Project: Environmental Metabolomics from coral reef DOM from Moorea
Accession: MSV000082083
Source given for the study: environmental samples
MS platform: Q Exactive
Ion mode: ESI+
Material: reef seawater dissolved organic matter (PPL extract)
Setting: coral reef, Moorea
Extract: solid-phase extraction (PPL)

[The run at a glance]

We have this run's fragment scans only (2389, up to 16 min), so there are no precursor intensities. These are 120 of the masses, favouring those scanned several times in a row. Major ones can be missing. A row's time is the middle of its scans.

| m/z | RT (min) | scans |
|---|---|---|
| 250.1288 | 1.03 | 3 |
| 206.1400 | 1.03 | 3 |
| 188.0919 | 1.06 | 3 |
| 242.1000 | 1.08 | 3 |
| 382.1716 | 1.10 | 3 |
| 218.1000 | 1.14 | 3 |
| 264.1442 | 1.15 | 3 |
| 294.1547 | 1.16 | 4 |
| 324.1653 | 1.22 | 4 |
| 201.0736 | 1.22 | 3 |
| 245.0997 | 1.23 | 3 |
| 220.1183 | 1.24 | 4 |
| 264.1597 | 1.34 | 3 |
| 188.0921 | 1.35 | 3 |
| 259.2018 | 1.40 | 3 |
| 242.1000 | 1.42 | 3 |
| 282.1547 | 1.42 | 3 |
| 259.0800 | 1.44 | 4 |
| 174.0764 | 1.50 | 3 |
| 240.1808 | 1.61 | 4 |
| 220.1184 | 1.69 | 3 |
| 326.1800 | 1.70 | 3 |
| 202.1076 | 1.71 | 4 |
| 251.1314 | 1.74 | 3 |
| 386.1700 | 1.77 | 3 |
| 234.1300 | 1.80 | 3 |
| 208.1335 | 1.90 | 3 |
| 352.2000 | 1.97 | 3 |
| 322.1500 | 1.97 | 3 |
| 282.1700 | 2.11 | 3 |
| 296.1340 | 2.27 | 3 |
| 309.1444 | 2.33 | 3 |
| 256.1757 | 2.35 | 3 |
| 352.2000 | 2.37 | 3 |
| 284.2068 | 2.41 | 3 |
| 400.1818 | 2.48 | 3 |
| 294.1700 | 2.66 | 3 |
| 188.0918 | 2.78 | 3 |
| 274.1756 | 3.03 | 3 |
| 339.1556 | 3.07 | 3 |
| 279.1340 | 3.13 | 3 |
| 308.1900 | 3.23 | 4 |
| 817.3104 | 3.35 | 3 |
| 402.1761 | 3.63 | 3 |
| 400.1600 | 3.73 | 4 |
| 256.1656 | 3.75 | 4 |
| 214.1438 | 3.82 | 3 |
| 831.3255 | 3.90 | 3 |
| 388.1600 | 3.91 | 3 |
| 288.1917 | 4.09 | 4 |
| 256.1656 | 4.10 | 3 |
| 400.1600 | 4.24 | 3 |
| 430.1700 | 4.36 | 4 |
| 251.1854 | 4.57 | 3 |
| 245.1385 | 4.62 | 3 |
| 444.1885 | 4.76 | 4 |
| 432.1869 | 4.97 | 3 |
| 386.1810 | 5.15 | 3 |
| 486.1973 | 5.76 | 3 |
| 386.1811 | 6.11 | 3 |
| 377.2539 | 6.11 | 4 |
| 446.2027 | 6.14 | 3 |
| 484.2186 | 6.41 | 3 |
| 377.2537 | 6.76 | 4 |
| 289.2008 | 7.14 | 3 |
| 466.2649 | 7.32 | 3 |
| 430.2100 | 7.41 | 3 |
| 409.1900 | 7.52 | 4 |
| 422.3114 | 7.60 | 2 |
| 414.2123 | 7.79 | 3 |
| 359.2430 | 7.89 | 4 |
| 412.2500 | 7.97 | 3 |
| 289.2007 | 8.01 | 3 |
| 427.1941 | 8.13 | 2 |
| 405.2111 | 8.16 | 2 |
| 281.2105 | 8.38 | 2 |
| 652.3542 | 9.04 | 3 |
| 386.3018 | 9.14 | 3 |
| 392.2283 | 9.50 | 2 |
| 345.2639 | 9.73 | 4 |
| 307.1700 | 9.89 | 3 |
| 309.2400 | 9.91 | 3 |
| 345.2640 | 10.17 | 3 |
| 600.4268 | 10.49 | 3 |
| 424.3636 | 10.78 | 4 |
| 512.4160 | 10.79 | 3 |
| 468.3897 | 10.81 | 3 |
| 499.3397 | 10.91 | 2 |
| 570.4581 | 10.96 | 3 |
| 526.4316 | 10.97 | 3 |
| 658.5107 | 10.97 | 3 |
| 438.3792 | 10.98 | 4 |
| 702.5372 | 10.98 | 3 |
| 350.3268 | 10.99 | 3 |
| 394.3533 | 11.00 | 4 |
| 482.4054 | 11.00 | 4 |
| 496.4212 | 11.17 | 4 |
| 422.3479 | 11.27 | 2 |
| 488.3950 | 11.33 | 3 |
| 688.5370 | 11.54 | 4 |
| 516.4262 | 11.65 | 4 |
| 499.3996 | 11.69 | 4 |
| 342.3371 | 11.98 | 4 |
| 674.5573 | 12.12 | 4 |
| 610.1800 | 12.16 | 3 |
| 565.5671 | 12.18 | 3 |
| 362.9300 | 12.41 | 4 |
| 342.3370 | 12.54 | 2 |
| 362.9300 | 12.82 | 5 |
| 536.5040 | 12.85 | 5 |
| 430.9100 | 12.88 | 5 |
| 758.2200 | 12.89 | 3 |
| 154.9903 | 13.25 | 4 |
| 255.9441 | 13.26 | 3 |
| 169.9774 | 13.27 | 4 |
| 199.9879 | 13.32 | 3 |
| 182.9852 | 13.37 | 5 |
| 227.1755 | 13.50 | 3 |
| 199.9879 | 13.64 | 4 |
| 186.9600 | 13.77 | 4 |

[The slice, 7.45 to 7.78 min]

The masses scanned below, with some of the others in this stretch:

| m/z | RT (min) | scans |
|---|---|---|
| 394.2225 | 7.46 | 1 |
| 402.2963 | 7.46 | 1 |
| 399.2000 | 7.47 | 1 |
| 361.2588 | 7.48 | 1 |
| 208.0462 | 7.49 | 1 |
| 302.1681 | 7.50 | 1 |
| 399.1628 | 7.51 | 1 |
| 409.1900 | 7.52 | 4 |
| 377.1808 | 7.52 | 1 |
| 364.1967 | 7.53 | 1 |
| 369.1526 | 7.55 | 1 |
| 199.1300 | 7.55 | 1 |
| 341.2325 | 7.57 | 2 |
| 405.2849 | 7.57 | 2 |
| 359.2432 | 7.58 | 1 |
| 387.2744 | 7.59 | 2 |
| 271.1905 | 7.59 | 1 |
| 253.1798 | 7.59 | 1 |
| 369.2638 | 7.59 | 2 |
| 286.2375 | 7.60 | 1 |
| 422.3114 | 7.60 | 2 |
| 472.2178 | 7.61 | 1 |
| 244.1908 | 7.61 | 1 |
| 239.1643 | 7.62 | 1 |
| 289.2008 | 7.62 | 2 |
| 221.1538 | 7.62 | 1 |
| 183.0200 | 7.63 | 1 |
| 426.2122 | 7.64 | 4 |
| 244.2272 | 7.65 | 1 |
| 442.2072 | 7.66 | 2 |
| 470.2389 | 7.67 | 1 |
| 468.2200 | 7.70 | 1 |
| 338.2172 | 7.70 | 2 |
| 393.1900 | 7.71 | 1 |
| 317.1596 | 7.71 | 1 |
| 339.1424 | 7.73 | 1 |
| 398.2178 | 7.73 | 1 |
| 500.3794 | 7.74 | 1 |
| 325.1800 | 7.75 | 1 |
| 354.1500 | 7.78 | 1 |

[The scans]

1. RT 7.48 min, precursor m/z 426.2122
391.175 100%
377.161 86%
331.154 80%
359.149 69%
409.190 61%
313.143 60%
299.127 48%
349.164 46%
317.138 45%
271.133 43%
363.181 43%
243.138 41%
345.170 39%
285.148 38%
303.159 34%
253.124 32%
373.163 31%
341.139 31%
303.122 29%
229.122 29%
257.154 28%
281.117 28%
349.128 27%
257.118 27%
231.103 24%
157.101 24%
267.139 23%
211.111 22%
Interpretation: C21H32NO8+; most likely C21H28O8 as [M+NH4]+. No structure assigned. Estimated probability 0.97.
Peak assignments: 391.175 = C21H27O7+ loss of H2O + NH3; 363.181 = C20H27O6+ loss of CH5NO2; 359.149 = C20H23O6+; 349.164 = C19H25O6+ loss of C2H7NO2; 349.128 = C18H21O7+; 345.170 = C20H25O5+; 341.139 = C20H21O5+; 331.154 = C19H23O5+; 317.138 = C18H21O5+; 313.143 = C19H21O4+; 303.159 = C18H23O4+; 299.127 = C18H19O4+; 285.148 = C18H21O3+; 281.117 = C18H17O3+; 267.139 = C18H19O2+; 257.154 = C17H21O2+; 243.138 = C16H19O2+; 231.103 = C14H15O3+; 229.122 = C15H17O2+; 211.111 = C15H15O+; 157.101 = C12H13+

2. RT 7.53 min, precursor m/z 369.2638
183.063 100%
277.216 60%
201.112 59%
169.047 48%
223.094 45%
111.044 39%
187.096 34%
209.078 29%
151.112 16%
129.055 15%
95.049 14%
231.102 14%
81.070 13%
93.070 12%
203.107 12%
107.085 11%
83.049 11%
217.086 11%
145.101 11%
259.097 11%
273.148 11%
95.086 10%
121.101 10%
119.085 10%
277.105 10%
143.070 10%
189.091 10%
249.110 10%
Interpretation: Composition C21H37O5+; not identified further. This scan alone may not settle the call. Estimated probability 0.97.
Peak assignments: 277.216 = C18H29O2+ loss of C3H8O3; 201.112 = C10H17O4+; 189.091 = C12H13O2+; 187.096 = C9H15O4+; 151.112 = C10H15O+; 145.101 = C11H13+; 143.070 = C7H11O3+; 129.055 = C6H9O3+; 121.101 = C9H13+; 119.085 = C9H11+; 111.044 = C6H7O2+; 107.085 = C8H11+; 95.086 = C7H11+; 95.049 = C6H7O+; 93.070 = C7H9+; 83.049 = C5H7O+; 81.070 = C6H9+

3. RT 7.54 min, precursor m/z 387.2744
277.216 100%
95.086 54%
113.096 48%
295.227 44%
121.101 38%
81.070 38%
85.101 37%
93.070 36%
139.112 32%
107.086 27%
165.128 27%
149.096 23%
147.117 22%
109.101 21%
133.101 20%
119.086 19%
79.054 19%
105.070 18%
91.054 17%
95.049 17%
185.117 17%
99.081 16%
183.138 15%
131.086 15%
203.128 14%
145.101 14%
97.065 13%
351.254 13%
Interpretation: Composition C21H39O6+; not identified further. Estimated probability 0.97.
Peak assignments: 351.254 = C21H35O4+ loss of 2 H2O; 295.227 = C18H31O3+ loss of C3H8O3; 277.216 = C18H29O2+; 203.128 = C10H19O4+; 185.117 = C10H17O3+; 183.138 = C11H19O2+; 165.128 = C11H17O+; 149.096 = C10H13O+; 147.117 = C11H15+; 145.101 = C11H13+; 139.112 = C9H15O+; 133.101 = C10H13+; 131.086 = C10H11+; 121.101 = C9H13+; 119.086 = C9H11+; 113.096 = C7H13O+; 109.101 = C8H13+; 107.086 = C8H11+; 105.070 = C8H9+; 99.081 = C6H11O+; 97.065 = C6H9O+; 95.086 = C7H11+; 95.049 = C6H7O+; 93.070 = C7H9+; 91.054 = C7H7+; 85.101 = C6H13+; 81.070 = C6H9+; 79.054 = C6H7+

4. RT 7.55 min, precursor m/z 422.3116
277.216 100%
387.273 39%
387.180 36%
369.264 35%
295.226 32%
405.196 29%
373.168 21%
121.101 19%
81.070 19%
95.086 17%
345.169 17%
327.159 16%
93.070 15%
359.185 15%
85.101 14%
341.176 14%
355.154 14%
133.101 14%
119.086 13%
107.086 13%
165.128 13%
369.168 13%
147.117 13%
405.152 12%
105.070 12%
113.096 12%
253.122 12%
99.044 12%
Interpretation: Tentatively the lipid MG 18:1;O3 (C21H40O7, [M+NH4]+). Estimated probability 0.54.
Peak assignments: 387.273 = C21H39O6+ loss of H2O + NH3; 369.264 = C21H37O5+ loss of 2 H2O + NH3; 295.226 = C18H31O3+; 277.216 = C18H29O2+; 165.128 = C11H17O+; 147.117 = C11H15+; 133.101 = C10H13+; 121.101 = C9H13+; 119.086 = C9H11+; 113.096 = C7H13O+; 107.086 = C8H11+; 105.070 = C8H9+; 99.044 = C5H7O2+; 95.086 = C7H11+; 93.070 = C7H9+; 85.101 = C6H13+; 81.070 = C6H9+

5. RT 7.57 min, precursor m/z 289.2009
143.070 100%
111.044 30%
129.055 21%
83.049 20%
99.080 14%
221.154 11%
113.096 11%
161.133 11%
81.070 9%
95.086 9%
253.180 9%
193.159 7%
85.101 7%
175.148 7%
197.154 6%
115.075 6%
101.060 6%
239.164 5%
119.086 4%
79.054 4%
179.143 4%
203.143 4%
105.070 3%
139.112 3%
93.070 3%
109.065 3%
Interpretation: C15H29O5+; most likely C15H28O5 as [M+H]+. No structure assigned. Estimated probability 0.99.
Peak assignments: 253.180 = C15H25O3+ loss of 2 H2O; 239.164 = C14H23O3+; 221.154 = C14H21O2+; 197.154 = C12H21O2+ loss of C3H8O3; 193.159 = C13H21O+; 175.148 = C13H19+; 161.133 = C12H17+; 143.070 = C7H11O3+; 129.055 = C6H9O3+; 119.086 = C9H11+; 115.075 = C6H11O2+; 113.096 = C7H13O+; 111.044 = C6H7O2+; 101.060 = C5H9O2+; 99.080 = C6H11O+; 95.086 = C7H11+; 85.101 = C6H13+; 83.049 = C5H7O+; 81.070 = C6H9+; 79.054 = C6H7+

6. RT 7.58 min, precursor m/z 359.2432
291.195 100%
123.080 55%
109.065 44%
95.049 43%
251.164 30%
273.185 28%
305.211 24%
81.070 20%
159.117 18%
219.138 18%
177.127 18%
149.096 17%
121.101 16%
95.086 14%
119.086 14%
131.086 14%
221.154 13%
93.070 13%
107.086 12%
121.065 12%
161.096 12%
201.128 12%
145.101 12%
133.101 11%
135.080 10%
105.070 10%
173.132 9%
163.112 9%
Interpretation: C19H35O6+; most likely C19H34O6 as [M+H]+. No structure assigned. Estimated probability 0.97. Likely class: Fatty Acyls.
Peak assignments: 305.211 = C19H29O3+ loss of 3 H2O; 291.195 = C18H27O3+; 273.185 = C18H25O2+; 177.127 = C12H17O+; 173.132 = C13H17+; 163.112 = C11H15O+; 161.096 = C11H13O+; 159.117 = C12H15+; 149.096 = C10H13O+; 145.101 = C11H13+; 135.080 = C9H11O+; 133.101 = C10H13+; 131.086 = C10H11+; 123.080 = C8H11O+; 121.101 = C9H13+; 121.065 = C8H9O+; 119.086 = C9H11+; 109.065 = C7H9O+; 107.086 = C8H11+; 105.070 = C8H9+; 95.086 = C7H11+; 95.049 = C6H7O+; 93.070 = C7H9+; 81.070 = C6H9+

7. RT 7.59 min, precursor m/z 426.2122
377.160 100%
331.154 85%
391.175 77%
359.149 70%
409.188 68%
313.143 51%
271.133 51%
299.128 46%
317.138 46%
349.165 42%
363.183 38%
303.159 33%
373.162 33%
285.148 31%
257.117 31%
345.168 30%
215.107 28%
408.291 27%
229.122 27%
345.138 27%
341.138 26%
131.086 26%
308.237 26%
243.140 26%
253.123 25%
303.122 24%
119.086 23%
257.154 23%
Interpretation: C21H32NO8+; most likely C21H28O8 as [M+NH4]+. No structure assigned. Estimated probability 0.95.
Peak assignments: 391.175 = C21H27O7+ loss of H2O + NH3; 377.160 = C20H25O7+; 359.149 = C20H23O6+; 349.165 = C19H25O6+ loss of C2H7NO2; 341.138 = C20H21O5+; 331.154 = C19H23O5+; 317.138 = C18H21O5+; 313.143 = C19H21O4+; 303.159 = C18H23O4+; 299.128 = C18H19O4+; 285.148 = C18H21O3+; 257.154 = C17H21O2+; 229.122 = C15H17O2+; 215.107 = C14H15O2+; 131.086 = C10H11+; 119.086 = C9H11+

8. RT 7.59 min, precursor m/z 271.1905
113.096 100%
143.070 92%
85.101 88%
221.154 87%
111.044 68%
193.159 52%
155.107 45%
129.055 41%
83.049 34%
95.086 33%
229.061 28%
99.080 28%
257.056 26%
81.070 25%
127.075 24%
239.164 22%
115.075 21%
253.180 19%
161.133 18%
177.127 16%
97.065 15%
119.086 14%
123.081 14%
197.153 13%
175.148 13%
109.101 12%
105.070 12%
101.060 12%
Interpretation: C15H27O4+; most likely C15H26O4 as [M+H]+. No structure assigned. Estimated probability 0.97.
Peak assignments: 253.180 = C15H25O3+ loss of H2O; 239.164 = C14H23O3+ loss of CH4O; 221.154 = C14H21O2+; 197.153 = C12H21O2+ loss of C3H6O2; 193.159 = C13H21O+ loss of C2H6O3; 177.127 = C12H17O+; 175.148 = C13H19+; 161.133 = C12H17+; 155.107 = C9H15O2+; 143.070 = C7H11O3+; 129.055 = C6H9O3+; 127.075 = C7H11O2+; 123.081 = C8H11O+; 119.086 = C9H11+; 115.075 = C6H11O2+; 113.096 = C7H13O+; 111.044 = C6H7O2+; 109.101 = C8H13+; 105.070 = C8H9+; 101.060 = C5H9O2+; 99.080 = C6H11O+; 97.065 = C6H9O+; 95.086 = C7H11+; 85.101 = C6H13+; 83.049 = C5H7O+; 81.070 = C6H9+

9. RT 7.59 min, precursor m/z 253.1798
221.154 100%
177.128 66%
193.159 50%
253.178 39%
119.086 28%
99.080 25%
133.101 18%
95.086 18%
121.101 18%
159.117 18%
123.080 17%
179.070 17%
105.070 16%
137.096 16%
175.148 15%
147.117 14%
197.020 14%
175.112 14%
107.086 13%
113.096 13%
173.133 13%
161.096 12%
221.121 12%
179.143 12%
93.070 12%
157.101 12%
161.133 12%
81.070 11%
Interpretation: Composition C15H25O3+; not identified further. Estimated probability 1.00.
Peak assignments: 253.178 = precursor; 221.154 = C14H21O2+ loss of CH4O; 193.159 = C13H21O+ loss of C2H4O2; 179.143 = C12H19O+ loss of C3H6O2; 177.128 = C12H17O+ loss of C3H8O2; 175.148 = C13H19+ loss of C2H6O3; 175.112 = C12H15O+; 173.133 = C13H17+; 161.133 = C12H17+ loss of C3H8O3; 159.117 = C12H15+; 157.101 = C12H13+; 147.117 = C11H15+; 137.096 = C9H13O+; 133.101 = C10H13+; 123.080 = C8H11O+; 121.101 = C9H13+; 119.086 = C9H11+; 113.096 = C7H13O+; 107.086 = C8H11+; 105.070 = C8H9+; 99.080 = C6H11O+; 95.086 = C7H11+; 93.070 = C7H9+; 81.070 = C6H9+

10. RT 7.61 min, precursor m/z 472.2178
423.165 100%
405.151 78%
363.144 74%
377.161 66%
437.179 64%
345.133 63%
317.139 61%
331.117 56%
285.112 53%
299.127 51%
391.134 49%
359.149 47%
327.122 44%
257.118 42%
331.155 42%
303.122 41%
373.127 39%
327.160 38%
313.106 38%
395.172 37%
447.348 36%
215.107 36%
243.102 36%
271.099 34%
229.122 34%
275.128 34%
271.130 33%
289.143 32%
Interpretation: C22H34NO10+; most likely C22H30O10 as [M+NH4]+. No structure assigned. Estimated probability 0.95.
Peak assignments: 423.165 = C21H27O9+; 373.127 = C20H21O7+; 363.144 = C19H23O7+; 359.149 = C20H23O6+; 345.133 = C19H21O6+; 331.155 = C19H23O5+; 327.160 = C20H23O4+; 327.122 = C19H19O5+; 289.143 = C17H21O4+; 275.128 = C16H19O4+; 243.102 = C15H15O3+; 229.122 = C15H17O2+; 215.107 = C14H15O2+

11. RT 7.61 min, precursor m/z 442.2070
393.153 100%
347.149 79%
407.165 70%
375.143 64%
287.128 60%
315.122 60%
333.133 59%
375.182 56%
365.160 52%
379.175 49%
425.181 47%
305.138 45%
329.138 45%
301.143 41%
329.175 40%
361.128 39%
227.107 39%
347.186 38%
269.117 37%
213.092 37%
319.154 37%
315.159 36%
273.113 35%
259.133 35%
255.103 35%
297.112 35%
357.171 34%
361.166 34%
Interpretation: C21H32NO9+; most likely C21H28O9 as [M+NH4]+. No structure assigned. Estimated probability 0.95.
Peak assignments: 425.181 = C21H29O9+ loss of NH3; 379.175 = C20H27O7+ loss of CH5NO2; 365.160 = C19H25O7+ loss of C2H7NO2; 361.166 = C20H25O6+; 361.128 = C19H21O7+; 347.186 = C20H27O5+ loss of CH5NO4; 347.149 = C19H23O6+; 333.133 = C18H21O6+; 329.175 = C20H25O4+; 329.138 = C19H21O5+; 319.154 = C18H23O5+; 315.159 = C19H23O4+; 315.122 = C18H19O5+; 305.138 = C17H21O5+; 301.143 = C18H21O4+; 297.112 = C18H17O4+; 259.133 = C16H19O3+; 227.107 = C15H15O2+; 213.092 = C14H13O2+

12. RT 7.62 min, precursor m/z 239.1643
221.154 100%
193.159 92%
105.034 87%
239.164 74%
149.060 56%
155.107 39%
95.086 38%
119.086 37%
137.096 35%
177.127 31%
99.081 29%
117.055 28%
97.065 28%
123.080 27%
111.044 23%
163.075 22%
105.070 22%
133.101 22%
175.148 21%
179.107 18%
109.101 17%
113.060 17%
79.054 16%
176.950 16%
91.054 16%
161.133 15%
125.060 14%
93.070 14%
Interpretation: Composition C14H23O3+; not identified further. Estimated probability 1.00.
Peak assignments: 239.164 = precursor; 221.154 = C14H21O2+ loss of H2O; 193.159 = C13H21O+ loss of CH2O2; 179.107 = C11H15O2+ loss of C3H8O; 177.127 = C12H17O+ loss of C2H6O2; 175.148 = C13H19+ loss of CH2O2 + H2O; 161.133 = C12H17+ loss of C2H6O3; 155.107 = C9H15O2+ loss of C5H8O; 137.096 = C9H13O+; 133.101 = C10H13+; 125.060 = C7H9O2+; 123.080 = C8H11O+; 119.086 = C9H11+; 117.055 = C5H9O3+; 113.060 = C6H9O2+; 111.044 = C6H7O2+; 109.101 = C8H13+; 105.070 = C8H9+; 105.034 = C7H5O+; 99.081 = C6H11O+; 97.065 = C6H9O+; 95.086 = C7H11+; 93.070 = C7H9+; 91.054 = C7H7+; 79.054 = C6H7+

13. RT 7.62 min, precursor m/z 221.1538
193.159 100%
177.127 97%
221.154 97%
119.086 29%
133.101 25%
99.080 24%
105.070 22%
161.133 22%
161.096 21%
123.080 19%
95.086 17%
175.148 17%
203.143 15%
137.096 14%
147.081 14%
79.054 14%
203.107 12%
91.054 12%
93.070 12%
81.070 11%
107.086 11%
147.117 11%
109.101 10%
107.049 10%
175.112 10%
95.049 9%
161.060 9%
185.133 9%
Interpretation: Composition C14H21O2+; not identified further. Estimated probability 1.00.
Peak assignments: 221.154 = precursor; 203.143 = C14H19O+ loss of H2O; 193.159 = C13H21O+ loss of CO; 185.133 = C14H17+ loss of 2 H2O; 177.127 = C12H17O+ loss of C2H4O; 175.148 = C13H19+ loss of CH2O2; 175.112 = C12H15O+ loss of C2H6O; 161.133 = C12H17+ loss of C2H4O2; 161.096 = C11H13O+ loss of C3H8O; 147.117 = C11H15+ loss of C3H6O2; 147.081 = C10H11O+ loss of C4H10O; 137.096 = C9H13O+ loss of C5H8O; 133.101 = C10H13+ loss of C4H8O2; 123.080 = C8H11O+ loss of C6H10O; 119.086 = C9H11+; 109.101 = C8H13+; 107.086 = C8H11+; 107.049 = C7H7O+; 105.070 = C8H9+; 99.080 = C6H11O+; 95.086 = C7H11+; 95.049 = C6H7O+; 93.070 = C7H9+; 91.054 = C7H7+; 81.070 = C6H9+; 79.054 = C6H7+

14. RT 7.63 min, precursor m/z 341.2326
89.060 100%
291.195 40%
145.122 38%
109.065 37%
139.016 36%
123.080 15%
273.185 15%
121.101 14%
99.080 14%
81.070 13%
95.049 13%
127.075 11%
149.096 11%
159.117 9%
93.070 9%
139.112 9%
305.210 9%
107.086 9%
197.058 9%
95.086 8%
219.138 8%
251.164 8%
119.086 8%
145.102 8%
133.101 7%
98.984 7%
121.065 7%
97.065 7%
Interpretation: Comes out with scan 6, and together they fit one molecule, C19H34O6, as [M+H]+ there and [M+H-H2O]+ here. That would make the ion C19H33O5+.
Peak assignments: 291.195 = C18H27O3+; 273.185 = C18H25O2+; 251.164 = C15H23O3+ loss of C4H10O2; 159.117 = C12H15+; 149.096 = C10H13O+; 145.122 = C8H17O2+; 145.102 = C11H13+; 139.112 = C9H15O+; 133.101 = C10H13+; 127.075 = C7H11O2+; 123.080 = C8H11O+; 121.101 = C9H13+; 121.065 = C8H9O+; 119.086 = C9H11+; 109.065 = C7H9O+; 107.086 = C8H11+; 99.080 = C6H11O+; 97.065 = C6H9O+; 95.086 = C7H11+; 95.049 = C6H7O+; 93.070 = C7H9+; 81.070 = C6H9+

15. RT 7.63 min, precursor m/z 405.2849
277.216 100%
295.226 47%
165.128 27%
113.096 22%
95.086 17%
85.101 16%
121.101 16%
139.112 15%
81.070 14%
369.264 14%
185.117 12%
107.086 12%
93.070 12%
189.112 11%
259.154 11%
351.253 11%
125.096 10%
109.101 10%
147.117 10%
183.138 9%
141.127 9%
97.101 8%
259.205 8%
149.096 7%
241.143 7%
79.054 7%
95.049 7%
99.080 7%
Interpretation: Comes out with scan 4, and together they fit one molecule, C21H40O7, as [M+NH4]+ there and [M+H]+ here. Tentatively the lipid MG 18:1;O3 (C21H40O7, [M+H]+). Estimated probability 0.53.
Peak assignments: 369.264 = C21H37O5+ loss of 2 H2O; 351.253 = C21H35O4+ loss of 3 H2O; 295.226 = C18H31O3+; 277.216 = C18H29O2+; 259.205 = C18H27O+; 259.154 = C13H23O5+; 189.112 = C9H17O4+; 185.117 = C10H17O3+; 183.138 = C11H19O2+; 165.128 = C11H17O+; 149.096 = C10H13O+; 147.117 = C11H15+; 141.127 = C9H17O+; 139.112 = C9H15O+; 125.096 = C8H13O+; 121.101 = C9H13+; 113.096 = C7H13O+; 109.101 = C8H13+; 107.086 = C8H11+; 99.080 = C6H11O+; 97.101 = C7H13+; 95.086 = C7H11+; 95.049 = C6H7O+; 93.070 = C7H9+; 85.101 = C6H13+; 81.070 = C6H9+; 79.054 = C6H7+

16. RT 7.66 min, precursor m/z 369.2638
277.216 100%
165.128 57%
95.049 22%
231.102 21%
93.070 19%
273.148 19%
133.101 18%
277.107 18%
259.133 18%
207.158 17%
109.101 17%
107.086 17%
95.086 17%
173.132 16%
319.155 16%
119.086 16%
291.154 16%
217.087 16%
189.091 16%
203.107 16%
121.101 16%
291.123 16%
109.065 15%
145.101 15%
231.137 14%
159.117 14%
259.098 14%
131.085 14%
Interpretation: Comes out with scan 4, and together they fit one molecule, C21H40O7, as [M+NH4]+ there and [M+H-2H2O]+ here. That would make the ion C21H37O5+.
Chance of each structure for C21H36O5 [M+H]+: Beta-Cortol, CC12CCC(O)CC1CCC1C2C(O)CC2(C)C1CCC2(O)C(O)CO 15%; Carboprost, CCCCCC(C)(O)C=CC1C(O)CC(O)C1CC=CCCCC(=O)O 3%; none of these 82%
Peak assignments: 277.216 = C18H29O2+ loss of C3H8O3; 189.091 = C12H13O2+; 173.132 = C13H17+; 165.128 = C11H17O+; 159.117 = C12H15+; 145.101 = C11H13+; 133.101 = C10H13+; 131.085 = C10H11+; 121.101 = C9H13+; 119.086 = C9H11+; 109.101 = C8H13+; 109.065 = C7H9O+; 107.086 = C8H11+; 95.086 = C7H11+; 95.049 = C6H7O+; 93.070 = C7H9+

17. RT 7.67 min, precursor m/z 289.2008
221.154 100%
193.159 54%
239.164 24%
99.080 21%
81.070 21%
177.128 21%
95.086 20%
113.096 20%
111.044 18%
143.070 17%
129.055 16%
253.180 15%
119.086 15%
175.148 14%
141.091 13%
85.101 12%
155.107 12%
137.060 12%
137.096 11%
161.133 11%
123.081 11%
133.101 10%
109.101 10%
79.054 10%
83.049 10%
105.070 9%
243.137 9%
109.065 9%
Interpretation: C15H29O5+; most likely C15H28O5 as [M+H]+. No structure assigned. Estimated probability 0.98.
Peak assignments: 253.180 = C15H25O3+ loss of 2 H2O; 239.164 = C14H23O3+; 221.154 = C14H21O2+; 193.159 = C13H21O+; 177.128 = C12H17O+; 175.148 = C13H19+; 161.133 = C12H17+; 155.107 = C9H15O2+; 143.070 = C7H11O3+; 141.091 = C8H13O2+; 137.096 = C9H13O+; 137.060 = C8H9O2+; 133.101 = C10H13+; 129.055 = C6H9O3+; 123.081 = C8H11O+; 119.086 = C9H11+; 113.096 = C7H13O+; 111.044 = C6H7O2+; 109.101 = C8H13+; 109.065 = C7H9O+; 105.070 = C8H9+; 99.080 = C6H11O+; 95.086 = C7H11+; 85.101 = C6H13+; 83.049 = C5H7O+; 81.070 = C6H9+; 79.054 = C6H7+

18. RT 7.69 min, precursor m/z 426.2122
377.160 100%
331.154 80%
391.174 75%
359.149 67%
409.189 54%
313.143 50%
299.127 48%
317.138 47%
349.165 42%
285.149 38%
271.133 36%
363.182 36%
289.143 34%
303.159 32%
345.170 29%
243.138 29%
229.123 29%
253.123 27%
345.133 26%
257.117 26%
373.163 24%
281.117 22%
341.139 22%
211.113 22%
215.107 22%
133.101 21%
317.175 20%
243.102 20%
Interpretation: C21H32NO8+; most likely C21H28O8 as [M+NH4]+. No structure assigned. Estimated probability 0.95.
Peak assignments: 391.174 = C21H27O7+ loss of H2O + NH3; 377.160 = C20H25O7+; 363.182 = C20H27O6+ loss of CH5NO2; 359.149 = C20H23O6+; 349.165 = C19H25O6+ loss of C2H7NO2; 345.170 = C20H25O5+; 345.133 = C19H21O6+; 341.139 = C20H21O5+; 331.154 = C19H23O5+; 317.175 = C19H25O4+; 317.138 = C18H21O5+; 313.143 = C19H21O4+; 303.159 = C18H23O4+; 299.127 = C18H19O4+; 289.143 = C17H21O4+; 285.149 = C18H21O3+; 281.117 = C18H17O3+; 243.138 = C16H19O2+; 229.123 = C15H17O2+; 215.107 = C14H15O2+; 211.113 = C15H15O+; 133.101 = C10H13+

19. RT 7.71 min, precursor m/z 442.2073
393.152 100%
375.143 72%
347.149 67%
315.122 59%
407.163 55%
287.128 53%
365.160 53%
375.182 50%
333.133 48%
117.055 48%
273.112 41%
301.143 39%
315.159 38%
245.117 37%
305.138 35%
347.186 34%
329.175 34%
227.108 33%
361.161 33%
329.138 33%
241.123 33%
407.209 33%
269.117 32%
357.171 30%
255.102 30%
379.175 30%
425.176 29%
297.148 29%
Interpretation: C21H32NO9+; most likely C21H28O9 as [M+NH4]+. No structure assigned. Estimated probability 0.98.
Peak assignments: 379.175 = C20H27O7+ loss of CH5NO2; 375.143 = C20H23O7+; 365.160 = C19H25O7+ loss of C2H7NO2; 347.186 = C20H27O5+ loss of CH5NO4; 347.149 = C19H23O6+; 333.133 = C18H21O6+; 329.175 = C20H25O4+; 329.138 = C19H21O5+; 315.159 = C19H23O4+; 315.122 = C18H19O5+; 305.138 = C17H21O5+; 301.143 = C18H21O4+; 297.148 = C19H21O3+; 245.117 = C15H17O3+; 241.123 = C16H17O2+; 227.108 = C15H15O2+; 117.055 = C5H9O3+

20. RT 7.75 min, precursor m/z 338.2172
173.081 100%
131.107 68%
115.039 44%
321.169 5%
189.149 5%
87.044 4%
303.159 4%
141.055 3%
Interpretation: C15H32NO7+; most likely C15H28O7 as [M+NH4]+. No structure assigned. Estimated probability 0.97.
Peak assignments: 189.149 = C10H21O3+; 173.081 = C8H13O4+; 131.107 = C7H15O2+; 115.039 = C5H7O3+; 87.044 = C4H7O2+

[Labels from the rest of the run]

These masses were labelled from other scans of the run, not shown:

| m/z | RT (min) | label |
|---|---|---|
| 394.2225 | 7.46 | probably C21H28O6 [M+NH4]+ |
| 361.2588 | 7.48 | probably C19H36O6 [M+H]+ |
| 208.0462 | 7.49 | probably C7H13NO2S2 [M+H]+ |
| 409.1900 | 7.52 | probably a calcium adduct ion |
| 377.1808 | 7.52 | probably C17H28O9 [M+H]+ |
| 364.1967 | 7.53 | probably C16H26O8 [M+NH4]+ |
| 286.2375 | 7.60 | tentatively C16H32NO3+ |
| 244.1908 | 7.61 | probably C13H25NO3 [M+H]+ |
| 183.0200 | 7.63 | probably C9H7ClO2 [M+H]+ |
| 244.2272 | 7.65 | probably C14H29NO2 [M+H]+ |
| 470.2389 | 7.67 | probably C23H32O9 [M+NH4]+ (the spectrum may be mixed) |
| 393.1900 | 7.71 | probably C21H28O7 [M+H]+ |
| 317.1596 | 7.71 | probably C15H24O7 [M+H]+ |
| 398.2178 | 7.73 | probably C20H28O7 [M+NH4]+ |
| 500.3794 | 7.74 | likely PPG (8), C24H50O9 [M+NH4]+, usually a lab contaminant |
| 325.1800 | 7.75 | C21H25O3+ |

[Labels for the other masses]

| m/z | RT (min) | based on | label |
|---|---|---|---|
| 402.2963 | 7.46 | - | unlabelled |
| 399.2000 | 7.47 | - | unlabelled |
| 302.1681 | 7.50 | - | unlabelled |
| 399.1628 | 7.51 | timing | probably [M+Na]+ of the molecule that gives 377.1808 (C17H28O9) |
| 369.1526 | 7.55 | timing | probably [M+Na]+ of the molecule that gives 364.1967 (C16H26O8) |
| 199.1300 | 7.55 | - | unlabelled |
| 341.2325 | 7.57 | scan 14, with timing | probably [M+H-H2O]+ of the molecule that gives 359.2432 (C19H34O6) |
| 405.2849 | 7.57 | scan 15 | tentatively MG 18:1;O3, C21H40O7 [M+H]+ |
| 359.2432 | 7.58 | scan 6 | probably C19H34O6 [M+H]+ |
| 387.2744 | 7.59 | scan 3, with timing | probably [M+H-H2O]+ of the molecule that gives 405.2849 (tentatively MG 18:1;O3) |
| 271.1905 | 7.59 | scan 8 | probably C15H26O4 [M+H]+ |
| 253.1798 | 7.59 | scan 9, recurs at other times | C15H25O3+ (perhaps background, or a peak's tail) |
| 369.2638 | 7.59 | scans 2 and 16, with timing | probably [M+H-2H2O]+ of the molecule that gives 405.2849 (tentatively MG 18:1;O3) |
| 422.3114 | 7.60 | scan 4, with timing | probably [M+NH4]+ of the molecule that gives 405.2849 (tentatively MG 18:1;O3) |
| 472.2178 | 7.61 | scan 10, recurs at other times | probably C22H30O10 [M+NH4]+ (perhaps background, or a peak's tail) |
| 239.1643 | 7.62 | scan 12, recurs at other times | C14H23O3+ (perhaps background, or a peak's tail) |
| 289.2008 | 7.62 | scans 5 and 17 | probably C15H28O5 [M+H]+ |
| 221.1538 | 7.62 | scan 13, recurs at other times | C14H21O2+ (perhaps background, or a peak's tail) |
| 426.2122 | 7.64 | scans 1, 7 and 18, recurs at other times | probably C21H28O8 [M+NH4]+ (perhaps background, or a peak's tail) |
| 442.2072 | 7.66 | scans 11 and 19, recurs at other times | probably C21H28O9 [M+NH4]+ (perhaps background, or a peak's tail) |
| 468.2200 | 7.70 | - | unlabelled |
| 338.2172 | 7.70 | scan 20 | probably C15H28O7 [M+NH4]+ |
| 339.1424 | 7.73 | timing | probably [M+Na]+ of the molecule that gives 317.1596 (C15H24O7) |
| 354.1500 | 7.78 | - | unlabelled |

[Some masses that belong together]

- At 7.52 min, 2 masses probably come from one molecule, C17H28O9: 377.1808 [M+H]+ and 399.1628 [M+Na]+.
- At 7.53 min, 2 masses probably come from one molecule, C16H26O8: 364.1967 [M+NH4]+ and 369.1526 [M+Na]+.
- At 7.57 min, 4 masses probably come from one molecule, tentatively MG 18:1;O3 (C21H40O7): 405.2849 [M+H]+, 422.3114 [M+NH4]+, 387.2744 [M+H-H2O]+ and 369.2638 [M+H-2H2O]+.
- At 7.58 min, 2 masses probably come from one molecule, C19H34O6: 359.2432 [M+H]+ and 341.2325 [M+H-H2O]+.
- At 7.71 min, 2 masses probably come from one molecule, C15H24O7: 317.1596 [M+H]+ and 339.1424 [M+Na]+.